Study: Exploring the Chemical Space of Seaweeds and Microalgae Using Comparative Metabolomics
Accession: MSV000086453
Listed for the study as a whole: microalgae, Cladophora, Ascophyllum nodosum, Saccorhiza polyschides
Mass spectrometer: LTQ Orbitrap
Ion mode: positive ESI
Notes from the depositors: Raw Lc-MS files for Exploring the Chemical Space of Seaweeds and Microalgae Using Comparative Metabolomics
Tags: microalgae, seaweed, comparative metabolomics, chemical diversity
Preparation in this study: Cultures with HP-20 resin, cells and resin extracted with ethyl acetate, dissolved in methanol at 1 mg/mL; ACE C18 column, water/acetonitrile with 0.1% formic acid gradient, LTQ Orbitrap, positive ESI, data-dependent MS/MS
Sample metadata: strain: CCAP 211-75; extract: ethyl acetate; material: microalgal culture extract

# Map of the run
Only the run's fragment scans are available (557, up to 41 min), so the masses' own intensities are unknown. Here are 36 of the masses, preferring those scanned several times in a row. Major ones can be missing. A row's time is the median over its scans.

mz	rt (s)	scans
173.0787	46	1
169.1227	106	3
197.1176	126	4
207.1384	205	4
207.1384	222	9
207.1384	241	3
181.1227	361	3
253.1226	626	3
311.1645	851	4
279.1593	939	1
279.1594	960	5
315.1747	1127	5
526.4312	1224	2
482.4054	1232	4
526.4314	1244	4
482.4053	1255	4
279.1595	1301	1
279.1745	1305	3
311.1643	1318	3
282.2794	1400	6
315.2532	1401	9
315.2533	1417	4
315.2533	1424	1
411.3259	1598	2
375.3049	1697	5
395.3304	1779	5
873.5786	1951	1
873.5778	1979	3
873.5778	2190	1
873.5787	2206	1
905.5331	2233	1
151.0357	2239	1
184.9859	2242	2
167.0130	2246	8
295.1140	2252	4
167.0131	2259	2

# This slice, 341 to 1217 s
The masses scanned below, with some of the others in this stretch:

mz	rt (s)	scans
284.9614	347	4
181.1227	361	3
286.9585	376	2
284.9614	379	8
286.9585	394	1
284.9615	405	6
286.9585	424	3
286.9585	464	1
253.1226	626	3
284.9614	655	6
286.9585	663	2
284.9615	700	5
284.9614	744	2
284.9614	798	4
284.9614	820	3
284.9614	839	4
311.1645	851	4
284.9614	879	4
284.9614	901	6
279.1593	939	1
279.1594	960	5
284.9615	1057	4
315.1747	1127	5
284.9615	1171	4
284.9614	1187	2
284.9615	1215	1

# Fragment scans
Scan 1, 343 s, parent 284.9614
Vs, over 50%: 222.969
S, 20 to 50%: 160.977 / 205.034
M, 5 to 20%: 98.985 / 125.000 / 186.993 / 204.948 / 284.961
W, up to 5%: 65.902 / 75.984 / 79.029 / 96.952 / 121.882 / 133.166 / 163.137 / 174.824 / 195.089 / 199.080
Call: Composition C6H13Cl3O4P+; not identified further. This scan alone may not settle the call.

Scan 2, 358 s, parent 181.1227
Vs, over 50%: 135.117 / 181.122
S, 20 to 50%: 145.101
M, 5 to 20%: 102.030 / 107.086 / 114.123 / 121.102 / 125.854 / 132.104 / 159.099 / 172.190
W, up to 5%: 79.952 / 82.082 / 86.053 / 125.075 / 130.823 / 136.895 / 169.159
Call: [M+H]+ of C11H16O2, probably Dihydroactinidiolide, CC1(C)CCCC2(C)OC(=O)C=C12. This scan alone may not settle the call. Confidence 0.72.
Peak assignments:
- 107.086 C8H11+ (C3H6O2 lost)
- 121.102 C9H13+ (C2H4O2 lost)
- 135.117 C10H15+ (CH2O2 lost)
- 145.101 C11H13+ (2 H2O lost)
- 181.122 C11H17O2+ (precursor)
Chance of each structure for C11H16O2 [M+H]+:
- 0.72 Dihydroactinidiolide, CC1(C)CCCC2(C)OC(=O)C=C12
- 0.28 something else

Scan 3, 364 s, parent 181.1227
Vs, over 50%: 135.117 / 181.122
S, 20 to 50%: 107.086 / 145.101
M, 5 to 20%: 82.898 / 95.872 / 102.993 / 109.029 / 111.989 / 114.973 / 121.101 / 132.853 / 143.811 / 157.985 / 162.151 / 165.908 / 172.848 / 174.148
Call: Composition C11H17O2+; not identified further. Confidence 0.94.
Peak assignments:
- 107.086 C8H11+ (C3H6O2 lost)
- 109.029 C6H5O2+ (C5H12 lost)
- 121.101 C9H13+ (C2H4O2 lost)
- 135.117 C10H15+ (CH2O2 lost)
- 145.101 C11H13+ (2 H2O lost)
- 181.122 C11H17O2+ (precursor)

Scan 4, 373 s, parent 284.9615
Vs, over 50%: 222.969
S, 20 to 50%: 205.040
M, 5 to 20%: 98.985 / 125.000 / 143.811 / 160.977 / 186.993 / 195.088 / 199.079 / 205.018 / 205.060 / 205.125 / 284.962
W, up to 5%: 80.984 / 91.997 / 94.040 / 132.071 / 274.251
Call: Composition C6H13Cl3O4P+; not identified further. This scan alone may not settle the call.

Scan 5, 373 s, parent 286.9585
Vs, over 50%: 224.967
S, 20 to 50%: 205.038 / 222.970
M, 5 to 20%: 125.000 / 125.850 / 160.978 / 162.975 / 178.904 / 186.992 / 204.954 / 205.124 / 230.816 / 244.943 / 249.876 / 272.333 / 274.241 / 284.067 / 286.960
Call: Likely inorganic or metal-containing ion. Confidence 0.80.

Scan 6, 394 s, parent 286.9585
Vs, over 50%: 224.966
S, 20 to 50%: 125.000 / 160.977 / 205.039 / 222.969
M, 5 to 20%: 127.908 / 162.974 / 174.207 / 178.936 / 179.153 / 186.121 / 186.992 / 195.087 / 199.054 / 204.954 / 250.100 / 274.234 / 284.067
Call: Likely inorganic or metal-containing ion. Confidence 0.80.

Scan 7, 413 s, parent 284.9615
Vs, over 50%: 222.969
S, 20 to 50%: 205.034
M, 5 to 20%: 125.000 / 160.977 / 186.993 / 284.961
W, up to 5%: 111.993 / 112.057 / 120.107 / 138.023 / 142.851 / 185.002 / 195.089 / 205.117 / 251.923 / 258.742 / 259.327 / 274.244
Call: Composition C6H13Cl3O4P+; not identified further. This scan alone may not settle the call.

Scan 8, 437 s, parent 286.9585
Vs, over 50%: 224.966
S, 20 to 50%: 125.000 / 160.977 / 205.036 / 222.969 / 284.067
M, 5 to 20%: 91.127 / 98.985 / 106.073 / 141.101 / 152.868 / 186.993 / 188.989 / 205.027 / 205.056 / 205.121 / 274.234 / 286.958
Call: Likely inorganic or metal-containing ion. Confidence 0.80.

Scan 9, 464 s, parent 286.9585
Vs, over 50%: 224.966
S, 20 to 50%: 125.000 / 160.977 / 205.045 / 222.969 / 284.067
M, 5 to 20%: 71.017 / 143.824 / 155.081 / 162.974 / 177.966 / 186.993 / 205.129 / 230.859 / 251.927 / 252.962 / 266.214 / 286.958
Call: Best ion formula, uncertain: C6H13Cl3O4P+. What was isolated is the M+2 isotope of that ion.

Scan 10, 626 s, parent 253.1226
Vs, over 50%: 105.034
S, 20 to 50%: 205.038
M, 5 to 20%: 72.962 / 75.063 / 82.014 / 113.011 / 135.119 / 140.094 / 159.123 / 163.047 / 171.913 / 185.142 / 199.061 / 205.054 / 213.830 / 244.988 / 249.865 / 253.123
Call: Best ion formula, uncertain: C17H17O2+. This scan alone may not settle the call. Confidence 0.81.
Peak assignments:
- 105.034 C7H5O+
- 253.123 C17H17O2+ (precursor)

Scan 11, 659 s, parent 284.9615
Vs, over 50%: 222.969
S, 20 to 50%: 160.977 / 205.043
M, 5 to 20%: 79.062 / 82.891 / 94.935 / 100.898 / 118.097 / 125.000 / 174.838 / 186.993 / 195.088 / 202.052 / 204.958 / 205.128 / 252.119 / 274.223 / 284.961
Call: Composition C6H13Cl3O4P+; not identified further. This scan alone may not settle the call.

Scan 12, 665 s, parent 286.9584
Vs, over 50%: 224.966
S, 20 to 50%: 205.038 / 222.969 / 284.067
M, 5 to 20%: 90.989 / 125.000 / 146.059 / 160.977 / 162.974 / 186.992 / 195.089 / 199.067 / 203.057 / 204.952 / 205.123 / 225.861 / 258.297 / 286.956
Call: Likely inorganic or metal-containing ion. Confidence 0.80.

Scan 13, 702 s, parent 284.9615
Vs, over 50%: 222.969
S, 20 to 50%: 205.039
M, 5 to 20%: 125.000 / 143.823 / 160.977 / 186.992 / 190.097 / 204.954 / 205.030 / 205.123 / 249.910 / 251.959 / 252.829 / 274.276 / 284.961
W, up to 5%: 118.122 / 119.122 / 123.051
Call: Tentatively Tris(2-chloroethyl) phosphate, O=P(OCCCl)(OCCCl)OCCCl (C6H12Cl3O4P, [M+H]+). This scan alone may not settle the call. Confidence 0.57.
Chance of each structure for C6H12Cl3O4P [M+H]+:
- 0.57 Tris(2-chloroethyl) phosphate, O=P(OCCCl)(OCCCl)OCCCl
- 0.43 something else

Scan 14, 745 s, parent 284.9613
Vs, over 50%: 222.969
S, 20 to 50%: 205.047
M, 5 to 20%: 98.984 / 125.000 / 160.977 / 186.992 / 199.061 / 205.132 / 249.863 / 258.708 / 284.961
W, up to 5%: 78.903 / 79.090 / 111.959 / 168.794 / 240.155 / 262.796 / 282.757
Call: [M+H]+ of C6H12Cl3O4P, probably Tris(2-chloroethyl) phosphate, O=P(OCCCl)(OCCCl)OCCCl. Confidence 0.85. Likely class: Organic phosphoric acids and derivatives. This scan alone may not settle the call.
Chance of each structure for C6H12Cl3O4P [M+H]+:
- 0.85 Tris(2-chloroethyl) phosphate, O=P(OCCCl)(OCCCl)OCCCl
- 0.15 something else

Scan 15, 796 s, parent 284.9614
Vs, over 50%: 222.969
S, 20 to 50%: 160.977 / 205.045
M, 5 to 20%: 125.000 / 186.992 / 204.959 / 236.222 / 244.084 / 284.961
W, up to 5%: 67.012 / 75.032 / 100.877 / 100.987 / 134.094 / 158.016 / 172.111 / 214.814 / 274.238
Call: [M+H]+ of C6H12Cl3O4P, probably Tris(2-chloroethyl) phosphate, O=P(OCCCl)(OCCCl)OCCCl. This scan alone may not settle the call. Confidence 0.89.
Chance of each structure for C6H12Cl3O4P [M+H]+:
- 0.89 Tris(2-chloroethyl) phosphate, O=P(OCCCl)(OCCCl)OCCCl
- 0.11 something else

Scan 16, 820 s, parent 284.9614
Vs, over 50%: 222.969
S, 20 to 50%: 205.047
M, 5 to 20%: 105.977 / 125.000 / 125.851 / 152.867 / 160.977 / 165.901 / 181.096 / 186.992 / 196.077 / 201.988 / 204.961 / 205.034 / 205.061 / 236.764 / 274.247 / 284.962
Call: [M+H]+ of C6H12Cl3O4P, probably Tris(2-chloroethyl) phosphate, O=P(OCCCl)(OCCCl)OCCCl. Confidence 0.89. Likely class: Organic phosphoric acids and derivatives. This scan alone may not settle the call.
Chance of each structure for C6H12Cl3O4P [M+H]+:
- 0.89 Tris(2-chloroethyl) phosphate, O=P(OCCCl)(OCCCl)OCCCl
- 0.11 something else

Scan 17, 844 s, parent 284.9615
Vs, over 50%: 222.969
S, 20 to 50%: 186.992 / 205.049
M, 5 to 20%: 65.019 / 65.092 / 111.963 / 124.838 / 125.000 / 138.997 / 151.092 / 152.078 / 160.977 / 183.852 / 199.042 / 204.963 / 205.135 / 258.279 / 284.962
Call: Composition C6H13Cl3O4P+; not identified further. This scan alone may not settle the call.

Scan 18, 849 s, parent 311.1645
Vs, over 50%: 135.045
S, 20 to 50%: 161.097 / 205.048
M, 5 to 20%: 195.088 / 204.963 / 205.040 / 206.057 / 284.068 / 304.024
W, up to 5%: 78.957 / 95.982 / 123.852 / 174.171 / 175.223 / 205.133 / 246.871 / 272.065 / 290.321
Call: [M+H]+ of C20H22O3; a weak lead is Avobenzone, COc1ccc(C(=O)CC(=O)c2ccc(C(C)(C)C)cc2)cc1 or something close to it. Confidence 0.60. Likely class: Linear 1,3-diarylpropanoids. This scan alone may not settle the call.
Peak assignments:
- 135.045 C8H7O2+
- 161.097 C11H13O+
Chance of each structure for C20H22O3 [M+H]+:
- 0.39 Avobenzone, COc1ccc(C(=O)CC(=O)c2ccc(C(C)(C)C)cc2)cc1
- 0.61 something else

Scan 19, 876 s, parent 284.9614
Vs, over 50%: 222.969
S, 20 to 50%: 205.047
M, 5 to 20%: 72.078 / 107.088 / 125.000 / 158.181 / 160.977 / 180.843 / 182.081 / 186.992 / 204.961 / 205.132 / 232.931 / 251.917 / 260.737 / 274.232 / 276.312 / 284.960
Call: [M+H]+ of C6H12Cl3O4P, probably Tris(2-chloroethyl) phosphate, O=P(OCCCl)(OCCCl)OCCCl. This scan alone may not settle the call. Confidence 0.89.
Chance of each structure for C6H12Cl3O4P [M+H]+:
- 0.89 Tris(2-chloroethyl) phosphate, O=P(OCCCl)(OCCCl)OCCCl
- 0.11 something else

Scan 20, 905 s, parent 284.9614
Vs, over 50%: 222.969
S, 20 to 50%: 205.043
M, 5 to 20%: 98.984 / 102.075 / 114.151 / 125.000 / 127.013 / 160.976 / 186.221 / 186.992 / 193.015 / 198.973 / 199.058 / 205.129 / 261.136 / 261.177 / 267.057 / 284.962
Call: [M+H]+ of C6H12Cl3O4P, probably Tris(2-chloroethyl) phosphate, O=P(OCCCl)(OCCCl)OCCCl. This scan alone may not settle the call. Confidence 0.84.
Chance of each structure for C6H12Cl3O4P [M+H]+:
- 0.84 Tris(2-chloroethyl) phosphate, O=P(OCCCl)(OCCCl)OCCCl
- 0.16 something else

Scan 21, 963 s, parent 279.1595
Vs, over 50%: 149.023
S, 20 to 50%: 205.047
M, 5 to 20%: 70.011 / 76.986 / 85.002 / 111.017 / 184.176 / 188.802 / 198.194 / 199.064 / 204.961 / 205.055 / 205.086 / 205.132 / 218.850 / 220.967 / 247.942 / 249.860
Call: [M+H]+ of C16H22O4; a weak lead is Dibutyl phthalate, CCCCOC(=O)c1ccccc1C(=O)OCCCC or something close to it. Confidence 0.60. Likely class: Benzene and substituted derivatives.
Peak assignments:
- 149.023 C8H5O3+
- 205.086 C12H13O3+ (C4H10O lost)
Chance of each structure for C16H22O4 [M+H]+:
- 0.39 Dibutyl phthalate, CCCCOC(=O)c1ccccc1C(=O)OCCCC
- 0.07 Butyl isobutyl phthalate, CCCCOC(=O)c1ccccc1C(=O)OCC(C)C
- 0.04 Diisobutyl phthalate, CC(C)COC(=O)c1ccccc1C(=O)OCC(C)C
- 0.50 something else

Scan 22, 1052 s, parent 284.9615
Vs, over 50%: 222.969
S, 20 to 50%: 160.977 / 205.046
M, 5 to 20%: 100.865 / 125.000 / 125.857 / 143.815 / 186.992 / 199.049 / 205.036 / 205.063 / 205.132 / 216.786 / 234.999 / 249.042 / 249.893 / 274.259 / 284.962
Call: Composition C6H13Cl3O4P+; not identified further. This scan alone may not settle the call.

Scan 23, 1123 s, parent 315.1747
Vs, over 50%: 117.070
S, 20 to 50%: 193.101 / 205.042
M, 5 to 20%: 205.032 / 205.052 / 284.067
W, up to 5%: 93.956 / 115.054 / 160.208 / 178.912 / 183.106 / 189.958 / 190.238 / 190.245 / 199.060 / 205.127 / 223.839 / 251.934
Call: Small ions: 117.070 C9H9+. Candidate ion formulas, none certain: C23H23O+, score 0.20. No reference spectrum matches.

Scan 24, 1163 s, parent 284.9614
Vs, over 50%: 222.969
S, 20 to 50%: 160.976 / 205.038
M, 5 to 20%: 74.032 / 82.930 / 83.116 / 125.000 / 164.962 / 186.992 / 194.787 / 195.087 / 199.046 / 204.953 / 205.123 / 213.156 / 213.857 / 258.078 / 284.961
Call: [M+H]+ of C6H12Cl3O4P, probably Tris(2-chloroethyl) phosphate, O=P(OCCCl)(OCCCl)OCCCl. Confidence 0.89. Likely class: Organic phosphoric acids and derivatives. This scan alone may not settle the call.
Chance of each structure for C6H12Cl3O4P [M+H]+:
- 0.89 Tris(2-chloroethyl) phosphate, O=P(OCCCl)(OCCCl)OCCCl
- 0.11 something else

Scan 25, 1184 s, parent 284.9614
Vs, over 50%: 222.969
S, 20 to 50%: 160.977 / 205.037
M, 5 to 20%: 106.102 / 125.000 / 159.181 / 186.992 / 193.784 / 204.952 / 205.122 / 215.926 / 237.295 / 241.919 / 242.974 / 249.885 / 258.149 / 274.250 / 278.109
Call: Tentatively Tris(2-chloroethyl) phosphate, O=P(OCCCl)(OCCCl)OCCCl (C6H12Cl3O4P, [M+H]+). This scan alone may not settle the call. Confidence 0.67.
Chance of each structure for C6H12Cl3O4P [M+H]+:
- 0.67 Tris(2-chloroethyl) phosphate, O=P(OCCCl)(OCCCl)OCCCl
- 0.04 2-[bis(2-chloroethoxy)phosphoryl]ethyl hypochlorite, O=P(CCOCl)(OCCCl)OCCCl
- 0.29 something else

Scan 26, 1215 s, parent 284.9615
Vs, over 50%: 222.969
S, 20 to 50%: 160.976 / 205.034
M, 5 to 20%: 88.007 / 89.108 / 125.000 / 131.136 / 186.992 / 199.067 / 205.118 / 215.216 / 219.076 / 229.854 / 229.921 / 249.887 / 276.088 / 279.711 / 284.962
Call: Tentatively Tris(2-chloroethyl) phosphate, O=P(OCCCl)(OCCCl)OCCCl (C6H12Cl3O4P, [M+H]+). Confidence 0.65. Likely class: Organic phosphoric acids and derivatives. This scan alone may not settle the call.
Chance of each structure for C6H12Cl3O4P [M+H]+:
- 0.65 Tris(2-chloroethyl) phosphate, O=P(OCCCl)(OCCCl)OCCCl
- 0.03 2-[bis(2-chloroethoxy)phosphoryl]ethyl hypochlorite, O=P(CCOCl)(OCCCl)OCCCl
- 0.32 something else

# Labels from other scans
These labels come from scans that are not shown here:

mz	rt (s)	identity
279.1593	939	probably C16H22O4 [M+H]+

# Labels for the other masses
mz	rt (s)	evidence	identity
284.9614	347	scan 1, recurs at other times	probably C6H13Cl3O4P+ (perhaps background, or a peak's tail)
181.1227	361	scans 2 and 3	likely Dihydroactinidiolide, C11H16O2 [M+H]+
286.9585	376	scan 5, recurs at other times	probably an inorganic or metal-containing ion (perhaps background, or a peak's tail)
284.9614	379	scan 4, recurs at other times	probably C6H13Cl3O4P+ (perhaps background, or a peak's tail)
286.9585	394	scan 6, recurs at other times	probably an inorganic or metal-containing ion (perhaps background, or a peak's tail)
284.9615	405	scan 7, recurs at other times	probably C6H13Cl3O4P+ (perhaps background, or a peak's tail)
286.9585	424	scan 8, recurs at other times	probably an inorganic or metal-containing ion (perhaps background, or a peak's tail)
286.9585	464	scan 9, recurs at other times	perhaps an isotope peak of C6H13Cl3O4P+ (perhaps background, or a peak's tail)
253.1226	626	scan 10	tentatively C17H17O2+
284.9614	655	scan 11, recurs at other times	probably C6H13Cl3O4P+ (perhaps background, or a peak's tail)
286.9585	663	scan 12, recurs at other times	probably an inorganic or metal-containing ion (perhaps background, or a peak's tail)
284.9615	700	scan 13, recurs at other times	tentatively Tris(2-chloroethyl) phosphate, C6H12Cl3O4P [M+H]+, usually a lab contaminant (perhaps background, or a peak's tail)
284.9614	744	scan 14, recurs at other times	likely Tris(2-chloroethyl) phosphate, C6H12Cl3O4P [M+H]+, usually a lab contaminant (perhaps background, or a peak's tail)
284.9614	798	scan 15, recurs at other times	likely Tris(2-chloroethyl) phosphate, C6H12Cl3O4P [M+H]+, usually a lab contaminant (perhaps background, or a peak's tail)
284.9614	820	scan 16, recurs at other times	likely Tris(2-chloroethyl) phosphate, C6H12Cl3O4P [M+H]+, usually a lab contaminant (perhaps background, or a peak's tail)
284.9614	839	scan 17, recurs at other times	probably C6H13Cl3O4P+ (perhaps background, or a peak's tail)
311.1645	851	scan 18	tentatively Avobenzone or an isomer, C20H22O3 [M+H]+
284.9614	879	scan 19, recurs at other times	likely Tris(2-chloroethyl) phosphate, C6H12Cl3O4P [M+H]+, usually a lab contaminant (perhaps background, or a peak's tail)
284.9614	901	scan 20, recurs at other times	likely Tris(2-chloroethyl) phosphate, C6H12Cl3O4P [M+H]+, usually a lab contaminant (perhaps background, or a peak's tail)
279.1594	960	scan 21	tentatively Dibutyl phthalate or an isomer, C16H22O4 [M+H]+, usually a lab contaminant
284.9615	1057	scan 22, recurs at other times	probably C6H13Cl3O4P+ (perhaps background, or a peak's tail)
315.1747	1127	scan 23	unassigned
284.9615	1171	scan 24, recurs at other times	likely Tris(2-chloroethyl) phosphate, C6H12Cl3O4P [M+H]+, usually a lab contaminant (perhaps background, or a peak's tail)
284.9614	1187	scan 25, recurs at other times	tentatively Tris(2-chloroethyl) phosphate, C6H12Cl3O4P [M+H]+, usually a lab contaminant (perhaps background, or a peak's tail)
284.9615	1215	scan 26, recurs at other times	tentatively Tris(2-chloroethyl) phosphate, C6H12Cl3O4P [M+H]+, usually a lab contaminant (perhaps background, or a peak's tail)